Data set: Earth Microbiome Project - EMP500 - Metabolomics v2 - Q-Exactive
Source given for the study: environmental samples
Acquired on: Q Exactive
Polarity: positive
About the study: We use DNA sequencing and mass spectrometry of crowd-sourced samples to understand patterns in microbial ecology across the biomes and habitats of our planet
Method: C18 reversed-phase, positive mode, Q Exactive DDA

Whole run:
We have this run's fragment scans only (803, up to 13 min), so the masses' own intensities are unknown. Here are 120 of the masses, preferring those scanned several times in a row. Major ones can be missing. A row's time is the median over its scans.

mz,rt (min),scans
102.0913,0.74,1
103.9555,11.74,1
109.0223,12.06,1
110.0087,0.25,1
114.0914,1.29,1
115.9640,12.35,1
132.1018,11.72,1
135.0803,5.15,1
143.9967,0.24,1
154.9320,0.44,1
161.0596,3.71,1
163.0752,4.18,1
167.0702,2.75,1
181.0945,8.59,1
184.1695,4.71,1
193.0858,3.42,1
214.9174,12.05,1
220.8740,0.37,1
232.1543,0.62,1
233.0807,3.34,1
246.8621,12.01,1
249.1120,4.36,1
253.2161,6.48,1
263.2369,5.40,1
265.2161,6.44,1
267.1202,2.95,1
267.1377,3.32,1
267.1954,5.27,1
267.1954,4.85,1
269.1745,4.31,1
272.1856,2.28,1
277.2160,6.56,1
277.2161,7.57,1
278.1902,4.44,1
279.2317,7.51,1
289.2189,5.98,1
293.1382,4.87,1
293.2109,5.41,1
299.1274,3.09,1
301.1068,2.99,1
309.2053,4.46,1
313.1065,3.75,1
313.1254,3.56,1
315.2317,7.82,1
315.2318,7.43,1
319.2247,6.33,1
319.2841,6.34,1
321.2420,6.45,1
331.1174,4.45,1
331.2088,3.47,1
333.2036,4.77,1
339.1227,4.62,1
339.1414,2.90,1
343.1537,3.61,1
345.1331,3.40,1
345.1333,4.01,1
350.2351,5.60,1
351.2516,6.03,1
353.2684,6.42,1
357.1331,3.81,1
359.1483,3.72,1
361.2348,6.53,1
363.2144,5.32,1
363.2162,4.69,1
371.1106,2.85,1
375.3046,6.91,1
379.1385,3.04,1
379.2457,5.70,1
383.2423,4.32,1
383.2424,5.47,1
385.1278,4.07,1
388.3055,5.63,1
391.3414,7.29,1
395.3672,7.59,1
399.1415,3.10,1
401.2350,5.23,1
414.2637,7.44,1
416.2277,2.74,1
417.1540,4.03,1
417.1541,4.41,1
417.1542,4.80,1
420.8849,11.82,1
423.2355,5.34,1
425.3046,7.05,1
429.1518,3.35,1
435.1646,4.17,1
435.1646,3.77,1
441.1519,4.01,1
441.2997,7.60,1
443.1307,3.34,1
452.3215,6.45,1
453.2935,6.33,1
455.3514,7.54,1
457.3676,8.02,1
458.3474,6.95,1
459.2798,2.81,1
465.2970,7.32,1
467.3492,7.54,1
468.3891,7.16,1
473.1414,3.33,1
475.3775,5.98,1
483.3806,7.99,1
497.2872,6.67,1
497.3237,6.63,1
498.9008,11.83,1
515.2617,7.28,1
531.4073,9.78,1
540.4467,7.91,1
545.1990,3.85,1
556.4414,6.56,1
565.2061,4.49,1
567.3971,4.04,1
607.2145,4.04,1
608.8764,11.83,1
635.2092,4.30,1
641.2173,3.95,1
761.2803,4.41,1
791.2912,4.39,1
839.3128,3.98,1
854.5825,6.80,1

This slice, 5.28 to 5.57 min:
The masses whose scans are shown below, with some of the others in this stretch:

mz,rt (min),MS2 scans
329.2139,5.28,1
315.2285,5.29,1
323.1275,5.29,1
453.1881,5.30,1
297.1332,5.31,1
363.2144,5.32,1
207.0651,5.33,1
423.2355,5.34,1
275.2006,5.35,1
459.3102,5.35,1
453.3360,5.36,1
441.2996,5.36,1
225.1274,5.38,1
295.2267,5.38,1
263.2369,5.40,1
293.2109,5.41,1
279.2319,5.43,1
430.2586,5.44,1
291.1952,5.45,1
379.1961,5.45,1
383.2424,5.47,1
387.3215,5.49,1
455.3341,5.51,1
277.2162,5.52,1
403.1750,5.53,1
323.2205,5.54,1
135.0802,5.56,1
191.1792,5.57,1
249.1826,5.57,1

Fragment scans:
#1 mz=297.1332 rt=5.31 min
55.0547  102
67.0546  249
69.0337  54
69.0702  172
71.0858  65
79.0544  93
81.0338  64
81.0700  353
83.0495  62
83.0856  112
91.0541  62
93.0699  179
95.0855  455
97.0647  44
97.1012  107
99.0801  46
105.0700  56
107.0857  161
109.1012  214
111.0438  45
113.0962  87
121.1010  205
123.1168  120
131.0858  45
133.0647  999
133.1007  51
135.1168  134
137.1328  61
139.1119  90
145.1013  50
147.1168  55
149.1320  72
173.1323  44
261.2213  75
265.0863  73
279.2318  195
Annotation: C15H21O6+; most likely C15H20O6 as [M+H]+. No structure assigned.
Assigned peaks: 173.1323: C13H17+; 149.1320: C11H17+; 147.1168: C11H15+; 145.1013: C11H13+; 139.1119: C9H15O+; 137.1328: C10H17+; 135.1168: C10H15+; 133.1007: C10H13+; 133.0647: C9H9O+; 131.0858: C10H11+; 123.1168: C9H15+; 121.1010: C9H13+; 113.0962: C7H13O+; 111.0438: C6H7O2+; 109.1012: C8H13+; 107.0857: C8H11+; 105.0700: C8H9+; 99.0801: C6H11O+; 97.1012: C7H13+; 97.0647: C6H9O+; 95.0855: C7H11+; 93.0699: C7H9+; 91.0541: C7H7+; 83.0856: C6H11+; 83.0495: C5H7O+; 81.0700: C6H9+; 81.0338: C5H5O+; 79.0544: C6H7+; 71.0858: C5H11+; 69.0702: C5H9+; 69.0337: C4H5O+; 67.0546: C5H7+; 55.0547: C4H7+

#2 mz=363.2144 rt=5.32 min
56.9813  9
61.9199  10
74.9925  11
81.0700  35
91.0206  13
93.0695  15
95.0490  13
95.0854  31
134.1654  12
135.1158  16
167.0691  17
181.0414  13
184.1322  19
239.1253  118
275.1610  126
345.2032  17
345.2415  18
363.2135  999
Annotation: Tentative composition C19H32NaO5+.
Ranked candidates for C19H32O5 [M+Na]+: CCCC(=O)OCC1(CO)CC(=CCC(C(C)C)C(C)C)C(=O)O1: 23%; other: 77%
Assigned peaks: 363.2135: precursor; 345.2032: C19H30NaO4+ loss of H2O; 275.1610: C15H24NaO3+ loss of C4H8O2; 239.1253: C11H20NaO4+; 135.1158: C10H15+; 95.0854: C7H11+; 95.0490: C6H7O+; 93.0695: C7H9+; 81.0700: C6H9+

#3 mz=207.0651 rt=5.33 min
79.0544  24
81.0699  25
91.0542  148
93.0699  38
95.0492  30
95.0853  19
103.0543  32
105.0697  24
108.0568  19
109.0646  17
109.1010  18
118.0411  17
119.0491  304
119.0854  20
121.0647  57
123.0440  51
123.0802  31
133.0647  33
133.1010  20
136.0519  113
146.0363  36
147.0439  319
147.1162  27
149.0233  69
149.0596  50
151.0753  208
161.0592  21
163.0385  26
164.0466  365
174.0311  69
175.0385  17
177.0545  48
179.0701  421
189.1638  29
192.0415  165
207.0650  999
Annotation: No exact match. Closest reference: 3,4-Dimethoxycinnamic acid, COc1ccc(C=CC(=O)O)cc1OC ([M+H-H2O]+ 191.0703), shifted by +15.9949 (+O). That gives C11H11O4+. The link is tentative.
Assigned peaks: 207.0650: precursor; 192.0415: C10H8O4+•; 179.0701: C10H11O3+ loss of CO; 177.0545: C10H9O3+ loss of CH2O; 164.0466: C9H8O3+•; 163.0385: C9H7O3+ loss of C2H4O; 161.0592: C10H9O2+ loss of CH2O2; 151.0753: C9H11O2+ loss of C2O2; 149.0596: C9H9O2+ loss of C2H2O2; 149.0233: C8H5O3+ loss of C3H6O; 147.0439: C9H7O2+ loss of C2H4O2; 136.0519: C8H8O2+•; 133.0647: C9H9O+ loss of C2H2O3; 123.0440: C7H7O2+ loss of C4H4O2; 121.0647: C8H9O+ loss of C3H2O3; 119.0491: C8H7O+ loss of C3H4O3; 105.0697: C8H9+; 103.0543: C8H7+; 95.0492: C6H7O+; 91.0542: C7H7+; 79.0544: C6H7+

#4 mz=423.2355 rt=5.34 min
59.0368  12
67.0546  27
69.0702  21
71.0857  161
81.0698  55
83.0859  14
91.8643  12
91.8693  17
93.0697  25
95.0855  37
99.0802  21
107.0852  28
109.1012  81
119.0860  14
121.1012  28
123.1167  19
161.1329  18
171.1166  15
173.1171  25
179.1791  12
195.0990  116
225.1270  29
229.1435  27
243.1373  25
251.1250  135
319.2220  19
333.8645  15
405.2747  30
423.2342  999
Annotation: Tentative composition C21H36NaO7+. This scan alone may not settle the call.
Assigned peaks: 423.2342: precursor; 251.1250: C12H20NaO4+; 229.1435: C12H21O4+; 225.1270: C16H17O+; 195.0990: C9H16NaO3+; 179.1791: C13H23+; 173.1171: C9H17O3+; 171.1166: C13H15+; 161.1329: C12H17+; 123.1167: C9H15+; 121.1012: C9H13+; 119.0860: C9H11+; 109.1012: C8H13+; 107.0852: C8H11+; 99.0802: C6H11O+; 95.0855: C7H11+; 93.0697: C7H9+; 83.0859: C6H11+; 81.0698: C6H9+; 71.0857: C5H11+; 69.0702: C5H9+; 67.0546: C5H7+

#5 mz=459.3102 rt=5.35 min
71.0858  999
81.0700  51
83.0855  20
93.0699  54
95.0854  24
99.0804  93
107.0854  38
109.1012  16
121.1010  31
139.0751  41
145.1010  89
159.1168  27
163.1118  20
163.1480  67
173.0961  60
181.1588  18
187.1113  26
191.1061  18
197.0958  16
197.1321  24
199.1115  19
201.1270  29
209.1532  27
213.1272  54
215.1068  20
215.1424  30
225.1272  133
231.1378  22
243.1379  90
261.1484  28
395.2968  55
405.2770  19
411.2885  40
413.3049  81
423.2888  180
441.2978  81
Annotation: The ion is C28H43O5+.
Assigned peaks: 423.2888: C28H39O3+ loss of 2 H2O; 413.3049: C27H41O3+ loss of CH2O2; 411.2885: C27H39O3+ loss of CH4O2; 243.1379: C16H19O2+; 225.1272: C16H17O+; 213.1272: C15H17O+; 173.0961: C12H13O+; 163.1480: C12H19+; 145.1010: C11H13+; 139.0751: C8H11O2+; 99.0804: C6H11O+; 93.0699: C7H9+; 81.0700: C6H9+; 71.0858: C5H11+

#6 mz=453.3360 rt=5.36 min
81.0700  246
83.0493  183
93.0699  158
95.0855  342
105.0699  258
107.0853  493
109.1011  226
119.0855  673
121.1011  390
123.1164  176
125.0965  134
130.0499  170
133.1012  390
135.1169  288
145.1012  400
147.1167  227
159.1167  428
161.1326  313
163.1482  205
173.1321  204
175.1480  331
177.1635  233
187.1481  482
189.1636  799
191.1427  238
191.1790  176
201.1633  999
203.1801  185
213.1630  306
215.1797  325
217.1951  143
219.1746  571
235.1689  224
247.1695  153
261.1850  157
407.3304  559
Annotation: The ion is C30H45O3+.
Assigned peaks: 407.3304: C29H43O+ loss of CH2O2; 261.1850: C17H25O2+; 247.1695: C16H23O2+; 235.1689: C15H23O2+; 219.1746: C15H23O+; 217.1951: C16H25+; 215.1797: C16H23+; 213.1630: C16H21+; 203.1801: C15H23+; 201.1633: C15H21+; 191.1790: C14H23+; 191.1427: C13H19O+; 189.1636: C14H21+; 187.1481: C14H19+; 177.1635: C13H21+; 175.1480: C13H19+; 173.1321: C13H17+; 163.1482: C12H19+; 161.1326: C12H17+; 159.1167: C12H15+; 147.1167: C11H15+; 145.1012: C11H13+; 135.1169: C10H15+; 133.1012: C10H13+; 125.0965: C8H13O+; 123.1164: C9H15+; 121.1011: C9H13+; 119.0855: C9H11+; 109.1011: C8H13+; 107.0853: C8H11+; 105.0699: C8H9+; 95.0855: C7H11+; 93.0699: C7H9+; 83.0493: C5H7O+; 81.0700: C6H9+

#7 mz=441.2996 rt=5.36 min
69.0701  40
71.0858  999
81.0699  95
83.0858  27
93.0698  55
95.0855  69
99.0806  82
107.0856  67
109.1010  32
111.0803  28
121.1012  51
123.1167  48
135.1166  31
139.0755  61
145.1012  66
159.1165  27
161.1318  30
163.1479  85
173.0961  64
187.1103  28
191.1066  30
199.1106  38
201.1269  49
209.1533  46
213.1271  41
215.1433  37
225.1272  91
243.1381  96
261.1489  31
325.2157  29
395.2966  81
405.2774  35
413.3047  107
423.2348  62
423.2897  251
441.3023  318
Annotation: The ion is C28H41O4+.
Assigned peaks: 441.3023: precursor; 423.2897: C28H39O3+ loss of H2O; 413.3047: C27H41O3+ loss of CO; 243.1381: C16H19O2+; 225.1272: C16H17O+; 213.1271: C15H17O+; 209.1533: C13H21O2+; 201.1269: C14H17O+; 173.0961: C12H13O+; 163.1479: C12H19+; 145.1012: C11H13+; 139.0755: C8H11O2+; 123.1167: C9H15+; 121.1012: C9H13+; 107.0856: C8H11+; 99.0806: C6H11O+; 95.0855: C7H11+; 93.0698: C7H9+; 81.0699: C6H9+; 71.0858: C5H11+

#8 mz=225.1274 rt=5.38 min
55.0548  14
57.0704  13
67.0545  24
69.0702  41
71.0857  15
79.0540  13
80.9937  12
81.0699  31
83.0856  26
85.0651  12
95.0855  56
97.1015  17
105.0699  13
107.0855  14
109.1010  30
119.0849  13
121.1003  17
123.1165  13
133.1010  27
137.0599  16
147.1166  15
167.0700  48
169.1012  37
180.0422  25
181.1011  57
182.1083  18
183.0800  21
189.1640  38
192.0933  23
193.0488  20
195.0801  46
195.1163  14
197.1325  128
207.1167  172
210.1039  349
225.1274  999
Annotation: The ion is C16H17O+.
Assigned peaks: 225.1274: precursor; 210.1039: C15H14O+•; 207.1167: C16H15+ loss of H2O; 197.1325: C15H17+ loss of CO; 195.1163: C15H15+ loss of CH2O; 195.0801: C14H11O+ loss of C2H6; 183.0800: C13H11O+ loss of C3H6; 181.1011: C14H13+ loss of C2H4O; 169.1012: C13H13+ loss of C3H4O; 133.1010: C10H13+ loss of C6H4O; 121.1003: C9H13+; 109.1010: C8H13+; 95.0855: C7H11+; 83.0856: C6H11+; 81.0699: C6H9+; 71.0857: C5H11+; 69.0702: C5H9+; 67.0545: C5H7+

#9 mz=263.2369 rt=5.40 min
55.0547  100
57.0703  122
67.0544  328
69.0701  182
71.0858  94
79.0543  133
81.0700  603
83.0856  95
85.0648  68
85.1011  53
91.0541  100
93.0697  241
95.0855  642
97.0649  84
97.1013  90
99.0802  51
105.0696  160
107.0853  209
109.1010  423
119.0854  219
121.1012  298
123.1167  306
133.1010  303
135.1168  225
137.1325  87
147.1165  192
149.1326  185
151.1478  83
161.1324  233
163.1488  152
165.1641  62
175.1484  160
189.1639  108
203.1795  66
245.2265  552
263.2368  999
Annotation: The ion is C18H31O+. Likely class: Fatty Acyls.
Assigned peaks: 263.2368: precursor; 245.2265: C18H29+ loss of H2O; 203.1795: C15H23+ loss of C3H8O; 189.1639: C14H21+ loss of C4H10O; 175.1484: C13H19+ loss of C5H12O; 165.1641: C12H21+ loss of C6H10O; 163.1488: C12H19+; 161.1324: C12H17+; 151.1478: C11H19+; 149.1326: C11H17+; 147.1165: C11H15+; 137.1325: C10H17+; 135.1168: C10H15+; 133.1010: C10H13+; 123.1167: C9H15+; 121.1012: C9H13+; 119.0854: C9H11+; 109.1010: C8H13+; 107.0853: C8H11+; 105.0696: C8H9+; 99.0802: C6H11O+; 97.1013: C7H13+; 97.0649: C6H9O+; 95.0855: C7H11+; 93.0697: C7H9+; 91.0541: C7H7+; 85.1011: C6H13+; 85.0648: C5H9O+; 83.0856: C6H11+; 81.0700: C6H9+; 79.0543: C6H7+; 71.0858: C5H11+; 69.0701: C5H9+; 67.0544: C5H7+; 57.0703: C4H9+; 55.0547: C4H7+

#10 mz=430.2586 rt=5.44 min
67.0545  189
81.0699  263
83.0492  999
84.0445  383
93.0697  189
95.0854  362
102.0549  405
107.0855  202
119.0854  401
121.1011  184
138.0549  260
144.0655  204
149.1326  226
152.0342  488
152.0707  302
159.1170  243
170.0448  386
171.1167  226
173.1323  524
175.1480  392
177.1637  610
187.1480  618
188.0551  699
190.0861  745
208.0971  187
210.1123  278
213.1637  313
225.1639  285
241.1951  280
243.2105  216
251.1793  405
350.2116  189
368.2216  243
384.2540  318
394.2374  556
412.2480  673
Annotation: The ion is C25H36NO5+.
Assigned peaks: 412.2480: C25H34NO4+ loss of H2O; 394.2374: C25H32NO3+ loss of 2 H2O; 384.2540: C24H34NO3+ loss of CH2O2; 368.2216: C23H30NO3+ loss of C2H6O2; 350.2116: C23H28NO2+; 251.1793: C19H23+; 243.2105: C18H27+; 241.1951: C18H25+; 225.1639: C17H21+; 213.1637: C16H21+; 210.1123: C11H16NO3+; 208.0971: C11H14NO3+; 190.0861: C11H12NO2+; 188.0551: C7H10NO5+; 187.1480: C14H19+; 177.1637: C13H21+; 175.1480: C13H19+; 173.1323: C13H17+; 171.1167: C13H15+; 170.0448: C7H8NO4+; 159.1170: C12H15+; 152.0707: C8H10NO2+; 152.0342: C7H6NO3+; 149.1326: C11H17+; 144.0655: C6H10NO3+; 138.0549: C7H8NO2+; 121.1011: C9H13+; 119.0854: C9H11+; 107.0855: C8H11+; 102.0549: C4H8NO2+; 95.0854: C7H11+; 93.0697: C7H9+; 84.0445: C4H6NO+; 83.0492: C5H7O+; 81.0699: C6H9+; 67.0545: C5H7+

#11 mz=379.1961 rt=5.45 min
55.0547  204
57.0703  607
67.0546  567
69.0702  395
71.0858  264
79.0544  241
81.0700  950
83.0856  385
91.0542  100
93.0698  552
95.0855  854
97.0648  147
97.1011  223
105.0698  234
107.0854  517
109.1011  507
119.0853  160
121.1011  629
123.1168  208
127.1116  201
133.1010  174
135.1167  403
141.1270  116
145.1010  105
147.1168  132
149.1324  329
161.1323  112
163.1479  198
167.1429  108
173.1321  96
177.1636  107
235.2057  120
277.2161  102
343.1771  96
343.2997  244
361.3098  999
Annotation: Fragments with one fitting formula: 173.1321 C13H17+, 167.1429 C11H19O+, 163.1479 C12H19+, 161.1323 C12H17+, 149.1324 C11H17+, 147.1168 C11H15+, 145.1010 C11H13+, 141.1270 C9H17O+, 135.1167 C10H15+, 133.1010 C10H13+, 127.1116 C8H15O+, 123.1168 C9H15+, 121.1011 C9H13+, 119.0853 C9H11+, 109.1011 C8H13+, 107.0854 C8H11+, 105.0698 C8H9+, 97.1011 C7H13+, 97.0648 C6H9O+, 95.0855 C7H11+, 93.0698 C7H9+, 91.0542 C7H7+, 83.0856 C6H11+, 81.0700 C6H9+, 79.0544 C6H7+, 71.0858 C5H11+, 69.0702 C5H9+, 67.0546 C5H7+.

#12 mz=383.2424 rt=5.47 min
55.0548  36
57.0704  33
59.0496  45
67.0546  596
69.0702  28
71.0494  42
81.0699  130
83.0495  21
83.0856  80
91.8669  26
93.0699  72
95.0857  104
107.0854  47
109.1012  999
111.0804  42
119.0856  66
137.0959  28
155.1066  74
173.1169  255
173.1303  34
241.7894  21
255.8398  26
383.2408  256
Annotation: C21H35O6+; most likely C21H34O6 as [M+H]+. No structure assigned. This scan alone may not settle the call.
Assigned peaks: 383.2408: precursor; 173.1169: C9H17O3+; 155.1066: C9H15O2+; 119.0856: C9H11+; 111.0804: C7H11O+; 109.1012: C8H13+; 107.0854: C8H11+; 95.0857: C7H11+; 93.0699: C7H9+; 83.0856: C6H11+; 81.0699: C6H9+; 71.0494: C4H7O+; 67.0546: C5H7+; 59.0496: C3H7O+

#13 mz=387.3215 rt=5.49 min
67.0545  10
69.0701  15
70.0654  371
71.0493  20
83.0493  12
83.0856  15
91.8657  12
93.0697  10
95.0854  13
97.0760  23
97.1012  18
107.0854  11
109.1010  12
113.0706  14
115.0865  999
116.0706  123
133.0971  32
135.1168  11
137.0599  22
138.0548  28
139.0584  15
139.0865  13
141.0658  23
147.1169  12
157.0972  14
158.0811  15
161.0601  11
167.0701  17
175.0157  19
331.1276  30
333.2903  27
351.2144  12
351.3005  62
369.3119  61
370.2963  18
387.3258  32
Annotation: Tentatively 3-hydroxyhexadecanoyl ornithine, CCCCCCCCCCCCCC(O)CC(=O)NC(CCCN)C(=O)O or a related isomer (C21H42N2O4, [M+H]+).
Assigned peaks: 387.3258: precursor; 369.3119: C21H41N2O3+ loss of H2O; 351.3005: C21H39N2O2+ loss of 2 H2O; 116.0706: C5H10NO2+; 115.0865: C5H11N2O+; 70.0654: C4H8N+

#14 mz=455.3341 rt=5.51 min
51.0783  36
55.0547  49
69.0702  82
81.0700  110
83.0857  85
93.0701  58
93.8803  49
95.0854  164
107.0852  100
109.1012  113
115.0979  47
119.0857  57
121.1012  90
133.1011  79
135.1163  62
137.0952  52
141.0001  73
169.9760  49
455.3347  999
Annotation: Fragments with one fitting formula: 135.1163 C10H15+, 133.1011 C10H13+, 121.1012 C9H13+, 119.0857 C9H11+, 115.0979 C4H11N4+, 109.1012 C8H13+, 107.0852 C8H11+, 95.0854 C7H11+, 93.0701 C7H9+, 83.0857 C6H11+, 81.0700 C6H9+, 69.0702 C5H9+. Ranked ion formulas (unconfirmed): C24H48NaO6+ 0.21; C30H47OS+ 0.12.

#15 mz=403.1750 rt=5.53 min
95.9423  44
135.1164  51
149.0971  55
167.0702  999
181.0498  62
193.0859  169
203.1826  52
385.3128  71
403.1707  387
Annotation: Tentative composition C22H27O7+.
Assigned peaks: 403.1707: precursor; 193.0859: C11H13O3+; 181.0498: C9H9O4+; 167.0702: C9H11O3+; 135.1164: C10H15+

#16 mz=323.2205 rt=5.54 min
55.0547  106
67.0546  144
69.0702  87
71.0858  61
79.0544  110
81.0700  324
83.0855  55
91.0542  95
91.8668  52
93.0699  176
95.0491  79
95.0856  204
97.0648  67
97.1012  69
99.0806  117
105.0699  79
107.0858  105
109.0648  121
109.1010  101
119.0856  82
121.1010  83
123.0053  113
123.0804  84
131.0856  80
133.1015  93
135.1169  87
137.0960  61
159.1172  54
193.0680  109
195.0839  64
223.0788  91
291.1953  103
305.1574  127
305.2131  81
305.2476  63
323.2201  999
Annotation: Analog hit: FA 18:3;O2 | [M+H-H2O]+ | delta +30.0106 | +CH2O. Ion formula C19H31O4+. Treat the relationship as a lead only.
Assigned peaks: 323.2201: precursor; 159.1172: C12H15+; 137.0960: C9H13O+; 135.1169: C10H15+; 133.1015: C10H13+; 131.0856: C10H11+; 123.0804: C8H11O+; 121.1010: C9H13+; 119.0856: C9H11+; 109.1010: C8H13+; 109.0648: C7H9O+; 107.0858: C8H11+; 105.0699: C8H9+; 99.0806: C6H11O+; 97.1012: C7H13+; 97.0648: C6H9O+; 95.0856: C7H11+; 95.0491: C6H7O+; 93.0699: C7H9+; 91.0542: C7H7+; 83.0855: C6H11+; 81.0700: C6H9+; 79.0544: C6H7+; 69.0702: C5H9+; 67.0546: C5H7+; 55.0547: C4H7+

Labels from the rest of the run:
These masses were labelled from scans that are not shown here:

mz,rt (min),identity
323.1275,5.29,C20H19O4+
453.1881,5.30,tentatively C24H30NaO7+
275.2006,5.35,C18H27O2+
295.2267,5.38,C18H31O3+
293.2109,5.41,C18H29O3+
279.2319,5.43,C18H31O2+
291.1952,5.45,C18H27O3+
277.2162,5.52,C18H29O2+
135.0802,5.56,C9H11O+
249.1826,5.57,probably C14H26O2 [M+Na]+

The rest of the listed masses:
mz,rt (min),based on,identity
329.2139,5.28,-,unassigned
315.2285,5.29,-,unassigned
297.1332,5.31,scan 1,probably C15H20O6 [M+H]+
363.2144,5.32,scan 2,tentatively C19H32NaO5+
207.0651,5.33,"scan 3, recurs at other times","C11H11O4+ (perhaps background, or a peak's tail)"
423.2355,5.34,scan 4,tentatively C21H36NaO7+
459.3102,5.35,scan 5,C28H43O5+
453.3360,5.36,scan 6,C30H45O3+
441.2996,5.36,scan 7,C28H41O4+
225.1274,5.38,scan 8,C16H17O+
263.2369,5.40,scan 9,C18H31O+
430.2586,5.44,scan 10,C25H36NO5+
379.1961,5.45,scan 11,unassigned
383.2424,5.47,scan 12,probably C21H34O6 [M+H]+
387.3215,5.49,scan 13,"tentatively 3-hydroxyhexadecanoyl ornithine or an isomer, C21H42N2O4 [M+H]+"
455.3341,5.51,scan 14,unassigned
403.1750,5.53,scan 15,tentatively C22H27O7+
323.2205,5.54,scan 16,C19H31O4+
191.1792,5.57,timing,probably [M+H-2H2O]+ of the molecule that gives 249.1826 (C14H26O2)

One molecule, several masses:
- At 5.57 min, 2 masses probably come from one molecule, C14H26O2: 249.1826 [M+Na]+ and 191.1792 [M+H-2H2O]+.